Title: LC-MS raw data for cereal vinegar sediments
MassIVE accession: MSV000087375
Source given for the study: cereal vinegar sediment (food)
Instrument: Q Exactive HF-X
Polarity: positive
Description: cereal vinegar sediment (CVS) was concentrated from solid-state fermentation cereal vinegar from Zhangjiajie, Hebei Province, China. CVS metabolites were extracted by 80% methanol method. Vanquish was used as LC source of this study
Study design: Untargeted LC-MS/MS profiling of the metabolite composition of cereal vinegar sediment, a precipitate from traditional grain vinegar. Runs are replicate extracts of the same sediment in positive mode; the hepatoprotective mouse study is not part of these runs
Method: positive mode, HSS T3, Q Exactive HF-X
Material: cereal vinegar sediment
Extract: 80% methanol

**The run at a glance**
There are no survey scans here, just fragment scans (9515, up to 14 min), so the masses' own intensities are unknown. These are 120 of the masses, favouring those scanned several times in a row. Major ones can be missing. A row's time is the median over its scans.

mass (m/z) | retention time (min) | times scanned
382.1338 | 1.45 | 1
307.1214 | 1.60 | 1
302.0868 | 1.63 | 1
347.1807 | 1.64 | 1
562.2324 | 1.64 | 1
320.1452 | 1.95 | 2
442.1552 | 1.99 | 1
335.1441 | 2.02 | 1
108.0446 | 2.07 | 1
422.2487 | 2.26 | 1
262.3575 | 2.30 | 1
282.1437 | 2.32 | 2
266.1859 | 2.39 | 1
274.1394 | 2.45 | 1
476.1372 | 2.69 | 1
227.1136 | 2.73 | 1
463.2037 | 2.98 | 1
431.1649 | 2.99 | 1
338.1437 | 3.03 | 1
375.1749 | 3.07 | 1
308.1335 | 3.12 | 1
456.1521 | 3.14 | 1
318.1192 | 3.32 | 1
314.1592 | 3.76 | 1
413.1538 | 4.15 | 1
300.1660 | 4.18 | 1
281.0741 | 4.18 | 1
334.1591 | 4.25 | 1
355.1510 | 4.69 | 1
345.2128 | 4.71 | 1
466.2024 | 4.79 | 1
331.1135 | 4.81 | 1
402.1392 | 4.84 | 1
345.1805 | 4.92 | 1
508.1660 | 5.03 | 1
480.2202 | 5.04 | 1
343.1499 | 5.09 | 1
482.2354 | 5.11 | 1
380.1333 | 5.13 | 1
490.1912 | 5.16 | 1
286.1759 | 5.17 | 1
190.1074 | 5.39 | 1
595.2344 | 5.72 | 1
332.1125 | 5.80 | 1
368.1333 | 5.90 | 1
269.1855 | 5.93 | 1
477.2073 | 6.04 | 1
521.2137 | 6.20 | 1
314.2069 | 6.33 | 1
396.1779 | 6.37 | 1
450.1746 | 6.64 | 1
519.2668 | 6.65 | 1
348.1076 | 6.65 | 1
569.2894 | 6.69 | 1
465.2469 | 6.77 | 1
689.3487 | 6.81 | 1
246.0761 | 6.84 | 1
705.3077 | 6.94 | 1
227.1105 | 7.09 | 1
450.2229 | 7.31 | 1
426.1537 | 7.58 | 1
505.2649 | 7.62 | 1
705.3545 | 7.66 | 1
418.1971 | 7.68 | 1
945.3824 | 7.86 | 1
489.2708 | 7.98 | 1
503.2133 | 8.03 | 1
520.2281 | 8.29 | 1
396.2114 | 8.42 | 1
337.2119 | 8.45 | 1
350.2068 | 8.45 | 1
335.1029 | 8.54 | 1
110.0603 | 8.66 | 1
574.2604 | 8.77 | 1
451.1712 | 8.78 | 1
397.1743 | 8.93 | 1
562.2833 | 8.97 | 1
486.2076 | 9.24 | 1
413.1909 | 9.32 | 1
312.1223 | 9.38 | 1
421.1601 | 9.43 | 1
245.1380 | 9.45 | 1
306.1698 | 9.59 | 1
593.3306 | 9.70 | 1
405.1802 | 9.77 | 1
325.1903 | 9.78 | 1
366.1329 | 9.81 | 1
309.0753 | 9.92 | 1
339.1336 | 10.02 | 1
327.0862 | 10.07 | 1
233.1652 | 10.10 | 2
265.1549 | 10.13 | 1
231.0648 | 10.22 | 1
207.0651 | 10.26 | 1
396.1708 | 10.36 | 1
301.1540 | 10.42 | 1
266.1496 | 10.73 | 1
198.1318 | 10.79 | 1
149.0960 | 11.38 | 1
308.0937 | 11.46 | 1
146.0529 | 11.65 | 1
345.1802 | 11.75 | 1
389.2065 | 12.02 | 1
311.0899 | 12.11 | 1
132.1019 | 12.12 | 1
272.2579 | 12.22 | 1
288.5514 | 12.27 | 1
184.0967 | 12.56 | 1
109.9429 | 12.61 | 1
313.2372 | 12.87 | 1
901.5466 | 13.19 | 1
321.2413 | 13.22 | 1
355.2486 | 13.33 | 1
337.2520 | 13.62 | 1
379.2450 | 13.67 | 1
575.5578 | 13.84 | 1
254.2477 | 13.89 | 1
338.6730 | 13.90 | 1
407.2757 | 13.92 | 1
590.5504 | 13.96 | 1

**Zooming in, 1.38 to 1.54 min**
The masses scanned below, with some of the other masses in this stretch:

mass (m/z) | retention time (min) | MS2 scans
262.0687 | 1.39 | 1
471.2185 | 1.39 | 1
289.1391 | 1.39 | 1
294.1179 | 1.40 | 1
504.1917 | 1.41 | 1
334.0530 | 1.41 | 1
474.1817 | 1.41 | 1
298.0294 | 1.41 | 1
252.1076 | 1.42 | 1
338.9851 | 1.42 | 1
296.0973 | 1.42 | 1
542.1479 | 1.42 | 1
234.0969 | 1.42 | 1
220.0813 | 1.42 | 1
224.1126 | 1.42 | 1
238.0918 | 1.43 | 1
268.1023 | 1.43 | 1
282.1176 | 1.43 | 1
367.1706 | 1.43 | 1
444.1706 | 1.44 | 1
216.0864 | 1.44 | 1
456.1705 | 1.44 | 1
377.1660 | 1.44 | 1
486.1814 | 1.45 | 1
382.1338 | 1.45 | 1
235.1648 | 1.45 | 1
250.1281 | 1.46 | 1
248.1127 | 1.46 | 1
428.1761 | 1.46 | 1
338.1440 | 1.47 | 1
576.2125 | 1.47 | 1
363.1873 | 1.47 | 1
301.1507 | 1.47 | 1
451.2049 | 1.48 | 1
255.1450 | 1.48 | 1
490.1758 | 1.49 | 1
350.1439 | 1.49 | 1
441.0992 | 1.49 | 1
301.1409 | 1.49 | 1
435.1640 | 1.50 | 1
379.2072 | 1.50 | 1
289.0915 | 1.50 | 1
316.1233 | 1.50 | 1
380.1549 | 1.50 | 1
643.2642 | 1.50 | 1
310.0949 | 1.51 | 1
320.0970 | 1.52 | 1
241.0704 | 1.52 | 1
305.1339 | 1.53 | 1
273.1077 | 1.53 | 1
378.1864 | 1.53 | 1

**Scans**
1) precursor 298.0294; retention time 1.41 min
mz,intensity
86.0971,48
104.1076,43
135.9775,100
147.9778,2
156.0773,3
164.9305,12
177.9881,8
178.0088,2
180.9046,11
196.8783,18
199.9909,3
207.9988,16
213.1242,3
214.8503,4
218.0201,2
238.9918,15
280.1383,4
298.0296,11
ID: Ion formula probably C8H14KNNaO7+. This ion alone may not settle the call.
Peak formulas, by exact mass: m/z 86.0971 C5H12N+ | m/z 104.1076 C5H14NO+ | m/z 177.9881 C4H6KNNaO3+ | m/z 207.9988 C5H8KNNaO4+ loss of C3H6O3 | m/z 298.0296 C8H14KNNaO7+ precursor

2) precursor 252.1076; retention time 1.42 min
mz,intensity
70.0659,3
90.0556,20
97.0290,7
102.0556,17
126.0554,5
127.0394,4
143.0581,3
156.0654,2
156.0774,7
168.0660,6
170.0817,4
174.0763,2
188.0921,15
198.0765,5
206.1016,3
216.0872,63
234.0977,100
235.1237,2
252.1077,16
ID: Likely formula C9H17NO7 ([M+H]+, ion C9H18NO7+). Likely class: Carboxylic acids and derivatives.
Peak formulas, by exact mass: m/z 90.0556 C3H8NO2+ | m/z 97.0290 C5H5O2+ | m/z 102.0556 C4H8NO2+ | m/z 126.0554 C6H8NO2+ | m/z 127.0394 C6H7O3+ | m/z 168.0660 C8H10NO3+ | m/z 170.0817 C8H12NO3+ | m/z 188.0921 C8H14NO4+ loss of CH2O2 + H2O | m/z 198.0765 C9H12NO4+ loss of 3 H2O | m/z 216.0872 C9H14NO5+ loss of 2 H2O | m/z 234.0977 C9H16NO6+ loss of H2O | m/z 252.1077 C9H18NO7+ precursor
Ranked candidates for C9H17NO7 [M+H]+: 21% N-(1-Deoxy-1-fructosyl)alanine, CC(NCC1(O)OC(CO)C(O)C1O)C(=O)O | 16% N-(1-deoxy-fructopyranos-1-yl)-alanine betaine, CC(NCC1(O)OCC(O)C(O)C1O)C(=O)O | 14% CC(NC(C=O)C(O)C(O)C(O)CO)C(=O)O | 4% CC(NCC(=O)C(O)C(O)C(O)CO)C(=O)O | 45% none of these

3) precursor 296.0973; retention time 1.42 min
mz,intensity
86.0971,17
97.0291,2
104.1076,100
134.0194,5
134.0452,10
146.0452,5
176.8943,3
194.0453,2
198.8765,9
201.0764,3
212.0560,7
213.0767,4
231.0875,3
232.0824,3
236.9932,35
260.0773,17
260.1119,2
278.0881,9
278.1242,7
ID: Likely formula C10H17NO9 ([M+H]+, ion C10H18NO9+).
Peak formulas, by exact mass: m/z 86.0971 C5H12N+ | m/z 104.1076 C5H14NO+ | m/z 134.0452 C4H8NO4+ | m/z 146.0452 C5H8NO4+ | m/z 212.0560 C9H10NO5+ | m/z 260.0773 C10H14NO7+ loss of 2 H2O | m/z 278.0881 C10H16NO8+ loss of H2O

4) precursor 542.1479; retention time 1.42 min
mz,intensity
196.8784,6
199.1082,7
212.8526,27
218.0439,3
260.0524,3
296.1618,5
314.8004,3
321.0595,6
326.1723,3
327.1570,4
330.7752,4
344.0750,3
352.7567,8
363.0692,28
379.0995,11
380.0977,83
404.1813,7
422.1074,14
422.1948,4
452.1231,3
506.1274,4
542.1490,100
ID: Likely formula C18H33NO15 ([M+K]+, ion C18H33KNO15+). This ion alone may not settle the call.
Peak formulas, by exact mass: m/z 218.0439 C6H13KNO5+ | m/z 321.0595 C10H18KO9+ | m/z 327.1570 C15H28KO5+ | m/z 344.0750 C12H19KNO8+ | m/z 363.0692 C12H20KO10+ | m/z 380.0977 C12H23KNO10+ | m/z 422.1074 C14H25KNO11+ | m/z 506.1274 C18H29KNO13+ loss of 2 H2O | m/z 542.1490 C18H33KNO15+ precursor

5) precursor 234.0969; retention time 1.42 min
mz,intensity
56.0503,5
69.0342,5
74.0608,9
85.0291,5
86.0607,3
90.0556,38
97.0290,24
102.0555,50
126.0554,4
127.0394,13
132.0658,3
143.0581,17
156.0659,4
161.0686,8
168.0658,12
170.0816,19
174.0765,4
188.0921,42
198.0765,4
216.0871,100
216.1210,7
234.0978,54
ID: Elutes with scan 2, and together they fit one molecule, C9H17NO7, as [M+H]+ there and [M+H-H2O]+ here. The ion is then C9H16NO6+.
Peak formulas, by exact mass: m/z 56.0503 C3H6N+ | m/z 69.0342 C4H5O+ | m/z 74.0608 C3H8NO+ | m/z 85.0291 C4H5O2+ | m/z 90.0556 C3H8NO2+ | m/z 97.0290 C5H5O2+ | m/z 102.0555 C4H8NO2+ | m/z 127.0394 C6H7O3+ | m/z 156.0659 C7H10NO3+ loss of C2H6O3 | m/z 168.0658 C8H10NO3+ | m/z 170.0816 C8H12NO3+ loss of CH2O2 + H2O | m/z 188.0921 C8H14NO4+ loss of CH2O2 | m/z 216.0871 C9H14NO5+ loss of H2O | m/z 234.0978 C9H16NO6+ precursor

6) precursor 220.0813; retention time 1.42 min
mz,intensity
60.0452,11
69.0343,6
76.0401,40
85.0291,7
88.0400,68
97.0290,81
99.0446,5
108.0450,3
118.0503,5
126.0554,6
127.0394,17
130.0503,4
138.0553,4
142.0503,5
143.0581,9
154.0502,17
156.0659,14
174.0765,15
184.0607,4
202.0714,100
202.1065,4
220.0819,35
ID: The ion is C8H14NO6+.
Peak formulas, by exact mass: m/z 60.0452 C2H6NO+ | m/z 69.0343 C4H5O+ | m/z 76.0401 C2H6NO2+ | m/z 85.0291 C4H5O2+ | m/z 88.0400 C3H6NO2+ | m/z 97.0290 C5H5O2+ | m/z 99.0446 C5H7O2+ | m/z 118.0503 C4H8NO3+ | m/z 126.0554 C6H8NO2+ loss of C2H6O4 | m/z 127.0394 C6H7O3+ loss of C2H7NO3 | m/z 130.0503 C5H8NO3+ loss of C3H6O3 | m/z 138.0553 C7H8NO2+ | m/z 142.0503 C6H8NO3+ loss of C2H6O3 | m/z 154.0502 C7H8NO3+ | m/z 156.0659 C7H10NO3+ loss of CH2O2 + H2O | m/z 174.0765 C7H12NO4+ loss of CH2O2 | m/z 202.0714 C8H12NO5+ loss of H2O | m/z 220.0819 C8H14NO6+ precursor

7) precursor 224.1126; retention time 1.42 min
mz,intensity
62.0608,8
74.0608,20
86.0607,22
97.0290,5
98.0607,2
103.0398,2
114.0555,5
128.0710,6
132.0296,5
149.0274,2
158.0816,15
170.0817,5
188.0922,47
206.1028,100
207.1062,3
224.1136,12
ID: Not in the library, but it fragments like a known compound (CC(NC(C=O)C(O)C(O)C(O)CO)C(O)O) offset by -30.0106 = -CH2O. Ion C8H18NO6+, neutral C8H17NO6. The link is tentative.
Peak formulas, by exact mass: m/z 62.0608 C2H8NO+ | m/z 74.0608 C3H8NO+ | m/z 86.0607 C4H8NO+ | m/z 97.0290 C5H5O2+ | m/z 98.0607 C5H8NO+ | m/z 103.0398 C4H7O3+ | m/z 128.0710 C6H10NO2+ | m/z 158.0816 C7H12NO3+ | m/z 170.0817 C8H12NO3+ loss of 3 H2O | m/z 188.0922 C8H14NO4+ loss of 2 H2O | m/z 206.1028 C8H16NO5+ loss of H2O | m/z 224.1136 C8H18NO6+ precursor

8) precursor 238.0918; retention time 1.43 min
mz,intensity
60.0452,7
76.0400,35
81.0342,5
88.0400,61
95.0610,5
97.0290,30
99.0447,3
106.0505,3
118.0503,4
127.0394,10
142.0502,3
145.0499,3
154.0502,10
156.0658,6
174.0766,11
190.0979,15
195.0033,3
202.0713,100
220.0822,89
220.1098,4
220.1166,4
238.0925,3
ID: Likely formula C8H15NO7 ([M+H]+, ion C8H16NO7+).
Peak formulas, by exact mass: m/z 60.0452 C2H6NO+ | m/z 76.0400 C2H6NO2+ | m/z 81.0342 C5H5O+ | m/z 88.0400 C3H6NO2+ | m/z 97.0290 C5H5O2+ | m/z 127.0394 C6H7O3+ | m/z 154.0502 C7H8NO3+ | m/z 156.0658 C7H10NO3+ | m/z 174.0766 C7H12NO4+ loss of CH2O2 + H2O | m/z 202.0713 C8H12NO5+ loss of 2 H2O | m/z 220.0822 C8H14NO6+ loss of H2O | m/z 238.0925 C8H16NO7+ precursor

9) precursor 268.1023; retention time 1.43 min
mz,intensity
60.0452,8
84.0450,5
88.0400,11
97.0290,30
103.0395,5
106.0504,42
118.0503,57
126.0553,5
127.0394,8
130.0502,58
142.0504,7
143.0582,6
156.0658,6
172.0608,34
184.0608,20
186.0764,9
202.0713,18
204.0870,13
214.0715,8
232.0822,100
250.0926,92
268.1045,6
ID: Likely formula C9H17NO8 ([M+H]+, ion C9H18NO8+).
Peak formulas, by exact mass: m/z 60.0452 C2H6NO+ | m/z 84.0450 C4H6NO+ | m/z 88.0400 C3H6NO2+ | m/z 97.0290 C5H5O2+ | m/z 103.0395 C4H7O3+ | m/z 106.0504 C3H8NO3+ | m/z 118.0503 C4H8NO3+ | m/z 126.0553 C6H8NO2+ | m/z 127.0394 C6H7O3+ | m/z 130.0502 C5H8NO3+ | m/z 142.0504 C6H8NO3+ | m/z 156.0658 C7H10NO3+ | m/z 172.0608 C7H10NO4+ | m/z 184.0608 C8H10NO4+ | m/z 186.0764 C8H12NO4+ | m/z 202.0713 C8H12NO5+ | m/z 204.0870 C8H14NO5+ loss of CH2O2 + H2O | m/z 214.0715 C9H12NO5+ loss of 3 H2O | m/z 232.0822 C9H14NO6+ loss of 2 H2O | m/z 250.0926 C9H16NO7+ loss of H2O | m/z 268.1045 C9H18NO8+ precursor
Ranked candidates for C9H17NO8 [M+H]+: 11% N-(1-Deoxy-1-fructosyl)serine, O=C(O)C(CO)NCC1(O)OC(CO)C(O)C1O | 89% none of these

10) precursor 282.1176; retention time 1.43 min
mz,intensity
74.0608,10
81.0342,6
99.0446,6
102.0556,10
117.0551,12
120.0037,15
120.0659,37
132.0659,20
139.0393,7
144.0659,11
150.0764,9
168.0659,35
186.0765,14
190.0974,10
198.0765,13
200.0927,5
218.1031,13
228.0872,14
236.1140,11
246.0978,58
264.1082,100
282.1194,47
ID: Likely formula C10H19NO8 ([M+H]+, ion C10H20NO8+).
Peak formulas, by exact mass: m/z 74.0608 C3H8NO+ | m/z 81.0342 C5H5O+ | m/z 99.0446 C5H7O2+ | m/z 102.0556 C4H8NO2+ | m/z 117.0551 C5H9O3+ | m/z 120.0659 C4H10NO3+ | m/z 132.0659 C5H10NO3+ | m/z 139.0393 C7H7O3+ | m/z 144.0659 C6H10NO3+ | m/z 150.0764 C5H12NO4+ | m/z 168.0659 C8H10NO3+ | m/z 186.0765 C8H12NO4+ | m/z 198.0765 C9H12NO4+ | m/z 200.0927 C9H14NO4+ | m/z 218.1031 C9H16NO5+ loss of CH2O2 + H2O | m/z 228.0872 C10H14NO5+ loss of 3 H2O | m/z 236.1140 C9H18NO6+ loss of CH2O2 | m/z 246.0978 C10H16NO6+ loss of 2 H2O | m/z 264.1082 C10H18NO7+ loss of H2O | m/z 282.1194 C10H20NO8+ precursor

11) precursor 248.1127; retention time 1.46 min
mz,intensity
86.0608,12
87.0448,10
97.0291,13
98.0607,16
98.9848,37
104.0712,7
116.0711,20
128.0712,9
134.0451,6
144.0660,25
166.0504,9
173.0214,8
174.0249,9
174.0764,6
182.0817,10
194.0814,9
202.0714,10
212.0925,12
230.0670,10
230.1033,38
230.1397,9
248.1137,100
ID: Ion formula probably C10H18NO6+.
Peak formulas, by exact mass: m/z 86.0608 C4H8NO+ | m/z 87.0448 C4H7O2+ | m/z 97.0291 C5H5O2+ | m/z 98.0607 C5H8NO+ | m/z 104.0712 C4H10NO2+ | m/z 116.0711 C5H10NO2+ | m/z 128.0712 C6H10NO2+ | m/z 134.0451 C4H8NO4+ | m/z 144.0660 C6H10NO3+ | m/z 166.0504 C8H8NO3+ | m/z 174.0764 C7H12NO4+ loss of C3H6O2 | m/z 182.0817 C9H12NO3+ | m/z 194.0814 C10H12NO3+ loss of 3 H2O | m/z 202.0714 C8H12NO5+ loss of C2H6O | m/z 212.0925 C10H14NO4+ loss of 2 H2O | m/z 230.1033 C10H16NO5+ loss of H2O | m/z 248.1137 C10H18NO6+ precursor

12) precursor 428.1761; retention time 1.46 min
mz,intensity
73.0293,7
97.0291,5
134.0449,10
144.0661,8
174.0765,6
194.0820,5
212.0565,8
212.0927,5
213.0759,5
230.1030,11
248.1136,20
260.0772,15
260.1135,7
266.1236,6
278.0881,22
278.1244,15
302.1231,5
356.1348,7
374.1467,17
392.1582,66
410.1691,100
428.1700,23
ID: Likely formula C16H29NO12 ([M+H]+, ion C16H30NO12+).
Peak formulas, by exact mass: m/z 73.0293 C3H5O2+ | m/z 97.0291 C5H5O2+ | m/z 134.0449 C4H8NO4+ | m/z 144.0661 C6H10NO3+ | m/z 174.0765 C7H12NO4+ | m/z 194.0820 C10H12NO3+ | m/z 212.0565 C9H10NO5+ | m/z 212.0927 C10H14NO4+ | m/z 213.0759 C10H13O5+ | m/z 230.1030 C10H16NO5+ | m/z 248.1136 C10H18NO6+ | m/z 260.1135 C11H18NO6+ | m/z 278.0881 C10H16NO8+ | m/z 278.1244 C11H20NO7+ | m/z 356.1348 C16H22NO8+ | m/z 374.1467 C16H24NO9+ loss of 3 H2O | m/z 392.1582 C16H26NO10+ loss of 2 H2O | m/z 410.1691 C16H28NO11+ loss of H2O

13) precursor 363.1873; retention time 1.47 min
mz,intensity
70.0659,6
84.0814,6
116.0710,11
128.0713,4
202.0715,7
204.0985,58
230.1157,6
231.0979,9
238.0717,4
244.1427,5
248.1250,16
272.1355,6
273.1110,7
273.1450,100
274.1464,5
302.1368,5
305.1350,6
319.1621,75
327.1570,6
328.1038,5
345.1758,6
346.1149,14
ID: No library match. Candidate ion formulas, none certain: C14H27N4O7+ 0.80. Top candidate: [M+H]+ of C14H26N4O7. If C14H27N4O7+: peaks explained: 319.1621 C12H23N4O6+, 305.1350 C12H21N2O7+, 302.1368 C12H20N3O6+, 273.1450 C12H21N2O5+, 248.1250 C9H18N3O5+, 238.0717 C11H12NO5+, 231.0979 C9H15N2O5+, 204.0985 C7H14N3O4+, 202.0715 C8H12NO5+, 128.0713 C6H10NO2+, 116.0710 C5H10NO2+, 84.0814 C5H10N+, 70.0659 C4H8N+.

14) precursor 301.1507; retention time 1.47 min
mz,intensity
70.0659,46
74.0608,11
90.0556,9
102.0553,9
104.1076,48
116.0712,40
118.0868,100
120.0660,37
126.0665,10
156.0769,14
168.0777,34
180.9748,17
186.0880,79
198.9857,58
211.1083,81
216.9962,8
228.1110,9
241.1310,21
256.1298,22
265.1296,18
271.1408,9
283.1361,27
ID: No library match. Candidate ion formulas, none certain: C12H21N4O5+ 0.71. Top candidate: [M+H]+ of C12H20N4O5. If C12H21N4O5+: fragments: 271.1408 C11H19N4O4+, 256.1298 C11H18N3O4+, 241.1310 C10H17N4O3+, 211.1083 C10H15N2O3+, 186.0880 C7H12N3O3+, 168.0777 C7H10N3O2+, 156.0769 C6H10N3O2+, 126.0665 C5H8N3O+, 120.0660 C4H10NO3+, 118.0868 C5H12NO2+, 116.0712 C5H10NO2+, 104.1076 C5H14NO+, 102.0553 C4H8NO2+, 90.0556 C3H8NO2+, 74.0608 C3H8NO+, 70.0659 C4H8N+. Neutral losses: CH3NO to 256.1298, C2H4O2 to 241.1310.

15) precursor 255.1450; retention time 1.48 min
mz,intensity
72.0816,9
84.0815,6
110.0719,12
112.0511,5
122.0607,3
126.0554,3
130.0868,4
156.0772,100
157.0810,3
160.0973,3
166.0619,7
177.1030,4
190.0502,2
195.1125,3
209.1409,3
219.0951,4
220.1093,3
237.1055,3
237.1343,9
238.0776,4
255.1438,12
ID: Tentatively valylhistidine, CC(C)C(N)C(=O)NC(Cc1cnc[nH]1)C(=O)O or a related isomer (C11H18N4O3, [M+H]+).
Peak formulas, by exact mass: m/z 72.0816 C4H10N+ | m/z 84.0815 C5H10N+ | m/z 110.0719 C5H8N3+ | m/z 112.0511 C4H6N3O+ | m/z 156.0772 C6H10N3O2+ loss of C5H9NO | m/z 166.0619 C7H8N3O2+ loss of C4H11NO | m/z 177.1030 C10H13N2O+ loss of CH6N2O2 | m/z 255.1438 C11H19N4O3+ precursor

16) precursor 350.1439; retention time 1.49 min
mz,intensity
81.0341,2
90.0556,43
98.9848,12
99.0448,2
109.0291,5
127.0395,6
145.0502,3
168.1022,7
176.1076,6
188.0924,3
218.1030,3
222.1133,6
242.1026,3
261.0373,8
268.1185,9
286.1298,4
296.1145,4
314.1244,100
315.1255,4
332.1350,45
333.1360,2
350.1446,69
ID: Ion formula probably C14H24NO9+.
Peak formulas, by exact mass: m/z 90.0556 C3H8NO2+ | m/z 109.0291 C6H5O2+ | m/z 127.0395 C6H7O3+ | m/z 168.1022 C9H14NO2+ | m/z 176.1076 C11H14NO+ | m/z 222.1133 C12H16NO3+ | m/z 268.1185 C13H18NO5+ | m/z 314.1244 C14H20NO7+ loss of 2 H2O | m/z 332.1350 C14H22NO8+ loss of H2O | m/z 350.1446 C14H24NO9+ precursor

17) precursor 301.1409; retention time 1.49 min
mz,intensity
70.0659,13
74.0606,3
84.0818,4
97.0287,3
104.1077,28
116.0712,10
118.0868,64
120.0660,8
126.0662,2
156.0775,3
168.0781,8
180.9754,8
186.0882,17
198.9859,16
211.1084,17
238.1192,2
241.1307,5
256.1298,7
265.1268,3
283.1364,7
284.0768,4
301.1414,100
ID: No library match. No formula scored well. Small ions: 156.0775 C6H10N3O2+, 120.0660 C4H10NO3+, 118.0868 C5H12NO2+, 116.0712 C5H10NO2+, 104.1077 C5H14NO+, 70.0659 C4H8N+. Possible markers: 104.1077 (choline), 70.0659 (proline immonium).

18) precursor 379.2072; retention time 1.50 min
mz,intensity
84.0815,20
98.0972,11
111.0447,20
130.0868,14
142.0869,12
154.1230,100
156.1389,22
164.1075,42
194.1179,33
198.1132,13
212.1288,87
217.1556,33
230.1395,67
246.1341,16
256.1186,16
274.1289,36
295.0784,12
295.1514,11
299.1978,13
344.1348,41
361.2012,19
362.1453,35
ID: Likely formula C16H30N2O8 ([M+H]+, ion C16H31N2O8+).
Peak formulas, by exact mass: m/z 84.0815 C5H10N+ | m/z 98.0972 C6H12N+ | m/z 111.0447 C6H7O2+ | m/z 130.0868 C6H12NO2+ | m/z 142.0869 C7H12NO2+ | m/z 154.1230 C9H16NO+ | m/z 156.1389 C9H18NO+ | m/z 164.1075 C10H14NO+ | m/z 194.1179 C11H16NO2+ | m/z 198.1132 C10H16NO3+ | m/z 212.1288 C11H18NO3+ | m/z 217.1556 C10H21N2O3+ | m/z 230.1395 C11H20NO4+ | m/z 246.1341 C11H20NO5+ | m/z 274.1289 C12H20NO6+ | m/z 295.1514 C11H23N2O7+ loss of C5H8O | m/z 299.1978 C15H27N2O4+ loss of CH4O4

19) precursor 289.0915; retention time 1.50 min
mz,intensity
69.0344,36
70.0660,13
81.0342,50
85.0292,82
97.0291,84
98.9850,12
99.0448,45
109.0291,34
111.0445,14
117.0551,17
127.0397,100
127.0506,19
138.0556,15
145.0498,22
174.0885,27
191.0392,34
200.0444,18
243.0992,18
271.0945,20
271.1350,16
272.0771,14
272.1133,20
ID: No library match. No formula scored well. Neutral losses: C6H10O5 to 127.0397, C6H12O6 to 109.0291. Small ions: 138.0556 C7H8NO2+, 127.0506 C5H7N2O2+, 127.0397 C6H7O3+, 117.0551 C5H9O3+, 111.0445 C6H7O2+, 109.0291 C6H5O2+, 99.0448 C5H7O2+, 97.0291 C5H5O2+, 85.0292 C4H5O2+, 81.0342 C5H5O+, 70.0660 C4H8N+, 69.0344 C4H5O+.

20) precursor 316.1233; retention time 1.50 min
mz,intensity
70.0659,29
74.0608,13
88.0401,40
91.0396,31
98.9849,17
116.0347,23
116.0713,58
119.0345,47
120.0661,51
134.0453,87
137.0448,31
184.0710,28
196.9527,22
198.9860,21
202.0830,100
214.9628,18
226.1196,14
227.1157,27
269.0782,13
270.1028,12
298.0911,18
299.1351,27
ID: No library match. No formula scored well. Small ions: 120.0661 C4H10NO3+, 119.0345 C4H7O4+, 116.0713 C5H10NO2+, 116.0347 C4H6NO3+, 91.0396 C3H7O3+, 88.0401 C3H6NO2+, 74.0608 C3H8NO+, 70.0659 C4H8N+. Possible markers: 70.0659 (proline immonium).

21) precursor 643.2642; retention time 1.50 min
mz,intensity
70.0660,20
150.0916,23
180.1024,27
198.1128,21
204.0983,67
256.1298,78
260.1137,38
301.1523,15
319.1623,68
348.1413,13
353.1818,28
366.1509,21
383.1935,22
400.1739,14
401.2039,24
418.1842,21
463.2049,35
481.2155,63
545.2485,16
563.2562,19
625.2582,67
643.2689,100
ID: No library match. No formula scored well. Neutral losses: H2O to 625.2582, C6H10O5 to 481.2155, C6H12O6 to 463.2049, C12H20O10 to 319.1623. Small ions: 150.0916 C9H12NO+, 70.0660 C4H8N+. Possible markers: 70.0660 (proline immonium).

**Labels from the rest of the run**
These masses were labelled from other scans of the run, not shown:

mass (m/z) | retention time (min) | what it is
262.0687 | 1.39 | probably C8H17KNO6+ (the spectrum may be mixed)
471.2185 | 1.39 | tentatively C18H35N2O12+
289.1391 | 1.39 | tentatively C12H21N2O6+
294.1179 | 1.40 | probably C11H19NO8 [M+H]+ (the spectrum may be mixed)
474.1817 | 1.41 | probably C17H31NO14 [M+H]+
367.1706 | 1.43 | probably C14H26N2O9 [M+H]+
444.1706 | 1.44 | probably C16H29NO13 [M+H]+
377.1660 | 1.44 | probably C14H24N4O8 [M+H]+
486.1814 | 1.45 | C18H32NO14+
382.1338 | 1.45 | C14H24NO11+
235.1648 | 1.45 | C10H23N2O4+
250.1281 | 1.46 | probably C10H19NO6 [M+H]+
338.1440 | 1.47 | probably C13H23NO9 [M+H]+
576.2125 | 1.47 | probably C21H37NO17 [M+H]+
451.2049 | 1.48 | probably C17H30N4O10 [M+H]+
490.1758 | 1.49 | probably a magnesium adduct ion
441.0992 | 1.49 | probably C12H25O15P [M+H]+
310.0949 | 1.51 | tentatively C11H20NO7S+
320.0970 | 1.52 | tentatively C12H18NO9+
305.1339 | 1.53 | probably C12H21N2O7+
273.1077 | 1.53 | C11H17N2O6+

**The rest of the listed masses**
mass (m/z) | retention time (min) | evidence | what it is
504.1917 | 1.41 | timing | probably [M+H]+ of the molecule that gives 542.1479 (C18H33NO15)
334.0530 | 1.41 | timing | probably [M+K]+ of the molecule that gives 296.0973 (C10H17NO9)
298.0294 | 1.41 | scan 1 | tentatively C8H14KNNaO7+
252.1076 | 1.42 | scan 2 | probably C9H17NO7 [M+H]+
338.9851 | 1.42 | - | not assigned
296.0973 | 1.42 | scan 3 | probably C10H17NO9 [M+H]+
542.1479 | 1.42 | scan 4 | probably C18H33NO15 [M+K]+
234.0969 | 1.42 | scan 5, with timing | probably [M+H-H2O]+ of the molecule that gives 252.1076 (C9H17NO7)
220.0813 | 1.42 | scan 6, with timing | probably [M+H-H2O]+ of the molecule that gives 238.0918 (C8H15NO7)
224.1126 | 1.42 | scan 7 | C8H18NO6+
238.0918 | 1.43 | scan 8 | probably C8H15NO7 [M+H]+
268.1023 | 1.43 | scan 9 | probably C9H17NO8 [M+H]+
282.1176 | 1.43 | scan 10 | probably C10H19NO8 [M+H]+
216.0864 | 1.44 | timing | probably [M+H-2H2O]+ of the molecule that gives 252.1076 (C9H17NO7)
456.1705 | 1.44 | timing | probably [M+H-H2O]+ of the molecule that gives 474.1817 (C17H31NO14)
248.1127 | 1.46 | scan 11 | tentatively C10H18NO6+
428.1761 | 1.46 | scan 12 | probably C16H29NO12 [M+H]+
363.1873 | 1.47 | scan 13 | not assigned
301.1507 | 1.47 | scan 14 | not assigned
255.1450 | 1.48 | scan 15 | tentatively valylhistidine or an isomer, C11H18N4O3 [M+H]+
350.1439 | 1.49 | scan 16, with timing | probably [M+H-NH3]+ of the molecule that gives 367.1706 (C14H26N2O9)
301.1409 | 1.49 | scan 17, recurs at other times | not assigned (perhaps background, or a peak's tail)
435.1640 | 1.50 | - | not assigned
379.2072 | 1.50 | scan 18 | probably C16H30N2O8 [M+H]+
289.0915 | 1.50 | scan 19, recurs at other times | not assigned (perhaps background, or a peak's tail)
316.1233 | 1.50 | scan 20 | not assigned
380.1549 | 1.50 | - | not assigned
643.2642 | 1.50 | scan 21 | not assigned
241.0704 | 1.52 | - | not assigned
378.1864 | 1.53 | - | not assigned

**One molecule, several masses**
- At 1.41 min, 2 masses probably come from one molecule, C17H31NO14: 474.1817 [M+H]+ and 456.1705 [M+H-H2O]+.
- At 1.42 min, 3 masses probably come from one molecule, C9H17NO7: 252.1076 [M+H]+, 234.0969 [M+H-H2O]+ and 216.0864 [M+H-2H2O]+.
- At 1.42 min, 2 masses probably come from one molecule, C10H17NO9: 296.0973 [M+H]+ and 334.0530 [M+K]+.
- At 1.42 min, 2 masses probably come from one molecule, C18H33NO15: 542.1479 [M+K]+ and 504.1917 [M+H]+.
- At 1.43 min, 2 masses probably come from one molecule, C8H15NO7: 238.0918 [M+H]+ and 220.0813 [M+H-H2O]+.
- At 1.43 min, 2 masses probably come from one molecule, C14H26N2O9: 367.1706 [M+H]+ and 350.1439 [M+H-NH3]+.